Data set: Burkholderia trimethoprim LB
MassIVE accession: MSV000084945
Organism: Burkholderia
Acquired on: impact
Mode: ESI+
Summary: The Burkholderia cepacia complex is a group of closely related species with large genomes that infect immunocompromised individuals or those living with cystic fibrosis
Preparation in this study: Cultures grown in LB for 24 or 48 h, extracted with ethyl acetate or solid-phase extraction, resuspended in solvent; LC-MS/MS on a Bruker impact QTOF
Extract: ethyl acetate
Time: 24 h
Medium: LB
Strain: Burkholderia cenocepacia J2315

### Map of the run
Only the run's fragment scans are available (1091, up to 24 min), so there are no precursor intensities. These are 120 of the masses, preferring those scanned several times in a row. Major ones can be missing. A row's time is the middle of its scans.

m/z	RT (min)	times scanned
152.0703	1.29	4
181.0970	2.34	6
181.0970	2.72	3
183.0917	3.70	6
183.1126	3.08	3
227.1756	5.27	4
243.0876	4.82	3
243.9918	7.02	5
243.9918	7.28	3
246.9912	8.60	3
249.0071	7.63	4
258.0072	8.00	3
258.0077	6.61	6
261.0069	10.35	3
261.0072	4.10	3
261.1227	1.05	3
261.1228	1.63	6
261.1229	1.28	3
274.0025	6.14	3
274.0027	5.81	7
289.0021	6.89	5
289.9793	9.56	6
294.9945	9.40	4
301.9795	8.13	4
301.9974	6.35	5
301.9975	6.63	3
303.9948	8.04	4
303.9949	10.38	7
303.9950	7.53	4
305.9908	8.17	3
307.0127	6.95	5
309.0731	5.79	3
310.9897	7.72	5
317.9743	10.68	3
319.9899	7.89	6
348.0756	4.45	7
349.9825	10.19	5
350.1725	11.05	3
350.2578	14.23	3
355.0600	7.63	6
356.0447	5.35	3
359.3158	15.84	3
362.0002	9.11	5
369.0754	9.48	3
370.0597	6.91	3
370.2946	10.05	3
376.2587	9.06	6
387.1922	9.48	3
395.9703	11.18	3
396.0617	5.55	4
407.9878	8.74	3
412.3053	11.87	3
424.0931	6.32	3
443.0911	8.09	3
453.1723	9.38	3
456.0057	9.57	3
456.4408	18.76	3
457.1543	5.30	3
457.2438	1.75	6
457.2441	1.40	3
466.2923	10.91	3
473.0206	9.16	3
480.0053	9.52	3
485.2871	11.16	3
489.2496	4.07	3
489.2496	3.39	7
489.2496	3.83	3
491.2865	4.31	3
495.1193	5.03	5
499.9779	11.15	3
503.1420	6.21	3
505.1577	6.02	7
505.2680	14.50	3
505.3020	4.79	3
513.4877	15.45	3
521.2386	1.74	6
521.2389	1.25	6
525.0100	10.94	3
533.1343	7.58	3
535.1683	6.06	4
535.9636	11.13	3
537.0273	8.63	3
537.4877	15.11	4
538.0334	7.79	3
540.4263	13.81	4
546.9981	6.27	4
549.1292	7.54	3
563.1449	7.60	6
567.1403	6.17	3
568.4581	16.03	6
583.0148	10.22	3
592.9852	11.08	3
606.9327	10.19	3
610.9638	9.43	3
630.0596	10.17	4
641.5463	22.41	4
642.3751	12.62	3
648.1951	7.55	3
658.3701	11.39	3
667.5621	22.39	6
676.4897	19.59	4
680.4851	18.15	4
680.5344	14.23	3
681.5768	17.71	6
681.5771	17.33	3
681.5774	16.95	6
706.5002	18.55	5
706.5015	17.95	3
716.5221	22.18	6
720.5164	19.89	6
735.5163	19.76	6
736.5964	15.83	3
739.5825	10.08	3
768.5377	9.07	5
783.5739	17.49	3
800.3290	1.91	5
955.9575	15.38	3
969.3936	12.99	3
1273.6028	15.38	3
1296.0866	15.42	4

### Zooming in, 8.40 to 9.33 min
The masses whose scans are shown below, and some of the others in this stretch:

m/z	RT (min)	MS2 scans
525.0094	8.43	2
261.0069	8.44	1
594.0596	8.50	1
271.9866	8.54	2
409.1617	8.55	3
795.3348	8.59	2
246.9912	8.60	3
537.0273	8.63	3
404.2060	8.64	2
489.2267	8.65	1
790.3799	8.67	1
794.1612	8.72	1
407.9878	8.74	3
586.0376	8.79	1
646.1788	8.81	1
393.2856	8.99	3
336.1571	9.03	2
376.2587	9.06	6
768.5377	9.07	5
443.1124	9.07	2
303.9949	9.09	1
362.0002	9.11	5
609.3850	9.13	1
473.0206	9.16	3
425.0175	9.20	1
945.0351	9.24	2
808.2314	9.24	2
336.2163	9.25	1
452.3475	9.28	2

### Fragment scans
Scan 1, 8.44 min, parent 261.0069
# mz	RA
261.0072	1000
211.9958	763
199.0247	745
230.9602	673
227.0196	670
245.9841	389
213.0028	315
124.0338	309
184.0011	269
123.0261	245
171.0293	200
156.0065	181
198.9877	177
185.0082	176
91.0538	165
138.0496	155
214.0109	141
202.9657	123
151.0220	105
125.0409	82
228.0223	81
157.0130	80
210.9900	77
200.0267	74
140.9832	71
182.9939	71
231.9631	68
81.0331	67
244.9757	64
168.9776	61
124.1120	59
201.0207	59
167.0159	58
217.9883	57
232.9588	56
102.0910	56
The ion is C10H13O2S3+. Confidence 1.00.
Fragment ions:
  81.0331 C5H5O+
  91.0538 C7H7+
  123.0261 C7H7S+
  124.0338 C7H8S+•
  125.0409 C7H9S+
  138.0496 C8H10S+•
  140.9832 C6H5S2+
  151.0220 C8H7OS+
  156.0065 C7H8S2+•
  157.0130 C7H9S2+
  167.0159 C8H7O2S+ (loss of C2H6S2)
  168.9776 C7H5OS2+ (loss of C3H8OS)
  171.0293 C8H11S2+ (loss of C2H2O2S)
  182.9939 C8H7OS2+ (loss of C2H6OS)
  184.0011 C8H8OS2+•
  185.0082 C8H9OS2+ (loss of C2H4OS)
  198.9877 C8H7O2S2+ (loss of C2H6S)
  199.0247 C9H11OS2+ (loss of CH2OS)
  202.9657 C7H7OS3+ (loss of C3H6O)
  211.9958 C9H8O2S2+•
  213.0028 C9H9O2S2+ (loss of CH4S)
  214.0109 C9H10O2S2+•
  227.0196 C10H11O2S2+ (loss of H2S)
  230.9602 C8H7O2S3+ (loss of C2H6)
  244.9757 C9H9O2S3+ (loss of CH4)
  245.9841 C9H10O2S3+•
  261.0072 C10H13O2S3+ (precursor)

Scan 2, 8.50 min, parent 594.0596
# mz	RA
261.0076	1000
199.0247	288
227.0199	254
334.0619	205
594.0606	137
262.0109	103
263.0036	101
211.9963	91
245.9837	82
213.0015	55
No annotation.

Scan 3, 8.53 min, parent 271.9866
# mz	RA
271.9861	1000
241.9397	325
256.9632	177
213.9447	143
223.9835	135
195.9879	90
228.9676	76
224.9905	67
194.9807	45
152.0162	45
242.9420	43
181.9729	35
C10H10NO2S3+; most likely C10H9NO2S3 as [M+H]+. No structure assigned. Confidence 0.78.
Fragment ions:
  152.0162 C7H6NOS+
  181.9729 C7H4NOS2+ (loss of C3H6OS)
  194.9807 C8H5NOS2+•
  195.9879 C8H6NOS2+ (loss of C2H4OS)
  213.9447 C7H4NOS3+ (loss of C3H6O)
  223.9835 C9H6NO2S2+ (loss of CH4S)
  224.9905 C9H7NO2S2+•
  228.9676 C8H7NOS3+•
  256.9632 C9H7NO2S3+•
  271.9861 C10H10NO2S3+ (precursor)
Ranked candidates for C10H9NO2S3 [M+H]+:
  0.17 CSC1=C(SC)C(=O)c2sc(C)nc2C1=O (in silico)
  0.83 other

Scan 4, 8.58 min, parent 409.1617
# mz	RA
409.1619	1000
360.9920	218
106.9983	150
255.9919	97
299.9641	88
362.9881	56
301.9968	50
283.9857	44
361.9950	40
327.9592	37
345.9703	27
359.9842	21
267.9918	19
The ion is C22H26NaO6+. This ion alone may not settle the call.

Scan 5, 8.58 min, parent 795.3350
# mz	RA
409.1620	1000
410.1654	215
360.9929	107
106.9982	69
C44H52NaO12+; most likely C22H26O6 as [2M+Na]+. No structure assigned. This ion alone may not settle the call. Confidence 0.93.
Fragment ions:
  106.9982 C2H3O5+
  409.1620 C22H26NaO6+

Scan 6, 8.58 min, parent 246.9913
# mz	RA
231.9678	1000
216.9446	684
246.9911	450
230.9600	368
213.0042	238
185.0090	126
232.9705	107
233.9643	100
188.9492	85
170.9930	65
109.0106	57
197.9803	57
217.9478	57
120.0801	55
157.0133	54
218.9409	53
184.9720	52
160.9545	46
Level 2: C9H10O2S3 | [M+H]+ | CSC1=CC(=O)C(SC)=C(SC)C1=O.
Fragment ions:
  185.0090 C8H9OS2+ (loss of CH2OS)
  188.9492 C6H5OS3+ (loss of C3H6O)
  213.0042 C9H9O2S2+ (loss of H2S)
  216.9446 C7H5O2S3+ (loss of C2H6)
  230.9600 C8H7O2S3+ (loss of CH4)
  231.9678 C8H8O2S3+•
  246.9911 C9H11O2S3+ (precursor)

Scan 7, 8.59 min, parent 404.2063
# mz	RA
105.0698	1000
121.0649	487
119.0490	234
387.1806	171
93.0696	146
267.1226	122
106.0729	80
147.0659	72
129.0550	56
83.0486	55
Comes out with scan 5, and together they fit one molecule, C22H26O6, as [2M+Na]+ there and [M+NH4]+ here. So this ion is probably C22H30NO6+.
Fragment ions:
  83.0486 C5H7O+
  93.0696 C7H9+
  105.0698 C8H9+
  119.0490 C8H7O+
  121.0649 C8H9O+
  129.0550 C6H9O3+
  147.0659 C6H11O4+
  267.1226 C14H19O5+
  387.1806 C22H27O6+ (loss of NH3)
Ranked candidates for C22H26O6 [M+NH4]+:
  0.28 Cc1ccc(C2OC3COC(c4ccc(C)cc4)OC3C(C(O)CO)O2)cc1
  0.06 Cc1cccc(C2OC3COC(c4cccc(C)c4)OC3C(C(O)CO)O2)c1
  0.05 Cc1ccccc1C1OC2COC(c3ccccc3C)OC2C(C(O)CO)O1
  0.04 Cc1ccc(C2OCC(C3OC(c4ccc(C)cc4)OC3C(O)CO)O2)cc1
  0.57 other

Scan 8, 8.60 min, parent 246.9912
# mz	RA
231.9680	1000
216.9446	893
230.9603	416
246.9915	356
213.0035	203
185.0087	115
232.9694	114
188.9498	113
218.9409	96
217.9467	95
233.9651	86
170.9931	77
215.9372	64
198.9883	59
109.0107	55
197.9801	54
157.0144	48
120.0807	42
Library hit: CSC1=CC(=O)C(SC)=C(SC)C1=O; C9H10O2S3; [M+H]+. Class: Organooxygen compounds.
Fragment ions:
  185.0087 C8H9OS2+ (loss of CH2OS)
  188.9498 C6H5OS3+ (loss of C3H6O)
  213.0035 C9H9O2S2+ (loss of H2S)
  216.9446 C7H5O2S3+ (loss of C2H6)
  230.9603 C8H7O2S3+ (loss of CH4)
  231.9680 C8H8O2S3+•
  246.9915 C9H11O2S3+ (precursor)

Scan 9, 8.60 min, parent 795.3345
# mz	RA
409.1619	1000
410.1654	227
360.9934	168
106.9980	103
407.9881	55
C44H52NaO12+; most likely C22H26O6 as [2M+Na]+. No structure assigned. This ion alone may not settle the call. Confidence 0.92.
Fragment ions:
  106.9980 C2H3O5+
  409.1619 C22H26NaO6+

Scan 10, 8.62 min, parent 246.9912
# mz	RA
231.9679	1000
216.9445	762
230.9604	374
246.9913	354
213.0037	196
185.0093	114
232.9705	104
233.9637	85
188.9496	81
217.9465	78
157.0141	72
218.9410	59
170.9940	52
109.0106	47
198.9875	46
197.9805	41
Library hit: CSC1=CC(=O)C(SC)=C(SC)C1=O; C9H10O2S3; [M+H]+. Class: Organic oxygen compounds > Organooxygen compounds.
Fragment ions:
  185.0093 C8H9OS2+ (loss of CH2OS)
  188.9496 C6H5OS3+ (loss of C3H6O)
  213.0037 C9H9O2S2+ (loss of H2S)
  216.9445 C7H5O2S3+ (loss of C2H6)
  230.9604 C8H7O2S3+ (loss of CH4)
  231.9679 C8H8O2S3+•
  246.9913 C9H11O2S3+ (precursor)

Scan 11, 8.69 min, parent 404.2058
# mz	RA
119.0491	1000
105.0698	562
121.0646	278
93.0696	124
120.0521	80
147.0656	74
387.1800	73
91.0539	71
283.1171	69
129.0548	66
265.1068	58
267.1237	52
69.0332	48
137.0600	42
Elutes with scan 5, and the two masses fit one molecule, C22H26O6, as [2M+Na]+ there and [M+NH4]+ here. The ion is then C22H30NO6+.
Fragment ions:
  69.0332 C4H5O+
  91.0539 C7H7+
  93.0696 C7H9+
  105.0698 C8H9+
  119.0491 C8H7O+
  121.0646 C8H9O+
  129.0548 C6H9O3+
  137.0600 C8H9O2+
  147.0656 C6H11O4+
  265.1068 C14H17O5+
  283.1171 C14H19O6+
  387.1800 C22H27O6+ (loss of NH3)
Ranked candidates for C22H26O6 [M+NH4]+:
  0.44 Cc1ccc(C2OC3COC(c4ccc(C)cc4)OC3C(C(O)CO)O2)cc1
  0.07 Cc1ccc(C2OCC(C(O)C(O)C3COC(c4ccc(C)cc4)O3)O2)cc1
  0.04 Cc1ccc(C2OCC(C3OC(c4ccc(C)cc4)OC3C(O)CO)O2)cc1
  0.03 Cc1cccc(C2OC3COC(c4cccc(C)c4)OC3C(C(O)CO)O2)c1
  0.42 other

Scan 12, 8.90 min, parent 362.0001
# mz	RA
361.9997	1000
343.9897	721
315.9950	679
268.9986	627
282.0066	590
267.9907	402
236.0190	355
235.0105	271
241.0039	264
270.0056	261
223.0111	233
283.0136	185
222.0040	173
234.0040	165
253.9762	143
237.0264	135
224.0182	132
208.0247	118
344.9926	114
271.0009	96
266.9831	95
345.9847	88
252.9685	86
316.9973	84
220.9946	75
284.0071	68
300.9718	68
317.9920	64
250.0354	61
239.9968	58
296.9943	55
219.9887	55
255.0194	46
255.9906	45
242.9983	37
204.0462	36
Reads as metal adduct ion. Confidence 0.61.

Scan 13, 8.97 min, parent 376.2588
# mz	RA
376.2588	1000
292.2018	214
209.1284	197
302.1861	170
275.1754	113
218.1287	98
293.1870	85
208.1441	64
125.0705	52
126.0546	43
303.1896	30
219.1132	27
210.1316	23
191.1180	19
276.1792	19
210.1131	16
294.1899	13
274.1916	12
[M+H]+ of C21H33N3O3, probably CC(C)(C)C(=O)Nc1cc(NC(=O)C(C)(C)C)cc(NC(=O)C(C)(C)C)c1. Confidence 0.71. Class: Benzene and substituted derivatives.
Fragment ions:
  125.0705 C6H9N2O+
  126.0546 C6H8NO2+
  191.1180 C11H15N2O+
  208.1441 C11H18N3O+
  209.1284 C11H17N2O2+
  210.1131 C11H16NO3+
  218.1287 C12H16N3O+
  219.1132 C12H15N2O2+
  274.1916 C16H24N3O+
  275.1754 C16H23N2O2+ from *c1cc(NC(=O)C(C)(C)C)cc(NC(=O)C(C)(C)C)c1
  292.2018 C16H26N3O2+ from *Nc1cc(NC(=O)C(C)(C)C)cc(NC(=O)C(C)(C)C)c1
  293.1870 C19H23N3+•
  302.1861 C17H24N3O2+ (loss of C4H10O)
  376.2588 C21H34N3O3+ (precursor)
Ranked candidates for C21H33N3O3 [M+H]+:
  0.71 CC(C)(C)C(=O)Nc1cc(NC(=O)C(C)(C)C)cc(NC(=O)C(C)(C)C)c1
  0.29 other

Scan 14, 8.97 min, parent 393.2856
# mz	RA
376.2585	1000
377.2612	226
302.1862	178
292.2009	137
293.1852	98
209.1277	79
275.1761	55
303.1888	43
Elutes with scan 13, and the two masses fit one molecule, C21H33N3O3, as [M+H]+ there and [M+NH4]+ here. That would make the ion C21H37N4O3+.
Fragment ions:
  209.1277 C11H17N2O2+
  275.1761 C16H23N2O2+
  292.2009 C16H26N3O2+
  293.1852 C16H25N2O3+
  302.1862 C19H26O3+•
  376.2585 C21H34N3O3+ (loss of NH3)

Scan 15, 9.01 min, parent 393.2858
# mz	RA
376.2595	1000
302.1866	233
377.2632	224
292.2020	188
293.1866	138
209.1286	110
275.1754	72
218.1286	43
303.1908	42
Elutes with scan 13, and together they fit one molecule, C21H33N3O3, as [M+H]+ there and [M+NH4]+ here. That would make the ion C21H37N4O3+.
Fragment ions:
  209.1286 C11H17N2O2+
  218.1286 C12H16N3O+
  275.1754 C16H23N2O2+
  292.2020 C16H26N3O2+
  293.1866 C16H25N2O3+
  302.1866 C19H26O3+•
  376.2595 C21H34N3O3+ (loss of NH3)

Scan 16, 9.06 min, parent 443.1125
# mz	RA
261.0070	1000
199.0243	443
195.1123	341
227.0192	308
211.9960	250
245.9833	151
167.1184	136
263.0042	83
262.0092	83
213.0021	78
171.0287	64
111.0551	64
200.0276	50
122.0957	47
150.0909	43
Fragments with one fitting formula: 171.0287 C7H7O5+, 167.1184 C9H15N2O+, 111.0551 C5H7N2O+.

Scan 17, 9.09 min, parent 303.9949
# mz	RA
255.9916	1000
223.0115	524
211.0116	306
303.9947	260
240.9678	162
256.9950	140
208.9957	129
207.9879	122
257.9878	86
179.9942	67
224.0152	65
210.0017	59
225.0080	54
Precursor loses CH4S to 255.9916. Formula candidates: C10H10NO6S2+ 0.34.

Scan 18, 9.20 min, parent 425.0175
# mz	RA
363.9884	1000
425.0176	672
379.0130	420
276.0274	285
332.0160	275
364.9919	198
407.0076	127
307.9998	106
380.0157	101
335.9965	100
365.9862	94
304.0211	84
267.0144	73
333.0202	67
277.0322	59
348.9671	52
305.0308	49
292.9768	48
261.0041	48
Precursor loses H2O to 407.0076.

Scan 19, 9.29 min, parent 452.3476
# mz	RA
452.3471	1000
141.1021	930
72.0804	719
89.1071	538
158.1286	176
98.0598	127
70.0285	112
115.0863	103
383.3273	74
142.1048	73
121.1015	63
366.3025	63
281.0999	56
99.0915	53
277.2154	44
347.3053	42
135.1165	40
Best formula C25H45N3O4 as [M+H]+; not identified further.
Fragment ions:
  70.0285 C3H4NO+
  72.0804 C4H10N+
  89.1071 C4H13N2+
  98.0598 C5H8NO+
  99.0915 C5H11N2+
  115.0863 C5H11N2O+
  121.1015 C9H13+
  135.1165 C10H15+
  141.1021 C7H13N2O+
  158.1286 C7H16N3O+
  277.2154 C18H29O2+
  347.3053 C22H39N2O+
  383.3273 C22H43N2O3+ (loss of C3H3NO)
  452.3471 C25H46N3O4+ (precursor)

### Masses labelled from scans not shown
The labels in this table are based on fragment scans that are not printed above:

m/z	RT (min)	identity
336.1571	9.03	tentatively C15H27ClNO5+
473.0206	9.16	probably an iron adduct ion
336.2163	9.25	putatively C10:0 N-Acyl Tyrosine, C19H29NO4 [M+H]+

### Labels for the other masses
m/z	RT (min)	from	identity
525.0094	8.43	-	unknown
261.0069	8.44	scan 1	C10H13O2S3+
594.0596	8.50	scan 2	unknown
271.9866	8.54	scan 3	probably C10H9NO2S3 [M+H]+
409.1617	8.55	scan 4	probably C22H26NaO6+
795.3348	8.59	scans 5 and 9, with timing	probably [2M+Na]+ of the molecule that gives 404.2060 (C22H26O6)
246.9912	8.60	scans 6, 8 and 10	putatively CSC1=CC(=O)C(SC)=C(SC)C1=O, C9H10O2S3 [M+H]+
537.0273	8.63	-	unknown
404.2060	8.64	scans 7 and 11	probably C22H26O6 [M+NH4]+
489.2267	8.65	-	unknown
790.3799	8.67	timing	probably [2M+NH4]+ of the molecule that gives 404.2060 (C22H26O6)
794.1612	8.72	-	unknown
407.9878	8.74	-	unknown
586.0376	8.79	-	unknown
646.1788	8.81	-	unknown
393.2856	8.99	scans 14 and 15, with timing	probably [M+NH4]+ of the molecule that gives 376.2587 (C21H33N3O3), usually a lab contaminant
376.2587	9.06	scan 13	likely CC(C)(C)C(=O)Nc1cc(NC(=O)C(C)(C)C)cc(NC(=O)C(C)(C)C)c1, C21H33N3O3 [M+H]+, usually a lab contaminant
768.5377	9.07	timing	probably [2M+NH4]+ of the molecule that gives 376.2587 (C21H33N3O3), usually a lab contaminant
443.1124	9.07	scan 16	unknown
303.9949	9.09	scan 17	unknown
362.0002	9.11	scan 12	probably a metal adduct ion
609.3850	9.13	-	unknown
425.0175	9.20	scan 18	unknown
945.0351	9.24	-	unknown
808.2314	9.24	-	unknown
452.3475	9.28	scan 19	probably C25H45N3O4 [M+H]+

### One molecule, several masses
- At 8.64 min, 3 masses probably come from one molecule, C22H26O6: 404.2060 [M+NH4]+, 795.3348 [2M+Na]+ and 790.3799 [2M+NH4]+.
- At 9.06 min, 3 masses probably come from one molecule, likely CC(C)(C)C(=O)Nc1cc(NC(=O)C(C)(C)C)cc(NC(=O)C(C)(C)C)c1 (C21H33N3O3), usually a lab contaminant: 376.2587 [M+H]+, 393.2856 [M+NH4]+ and 768.5377 [2M+NH4]+.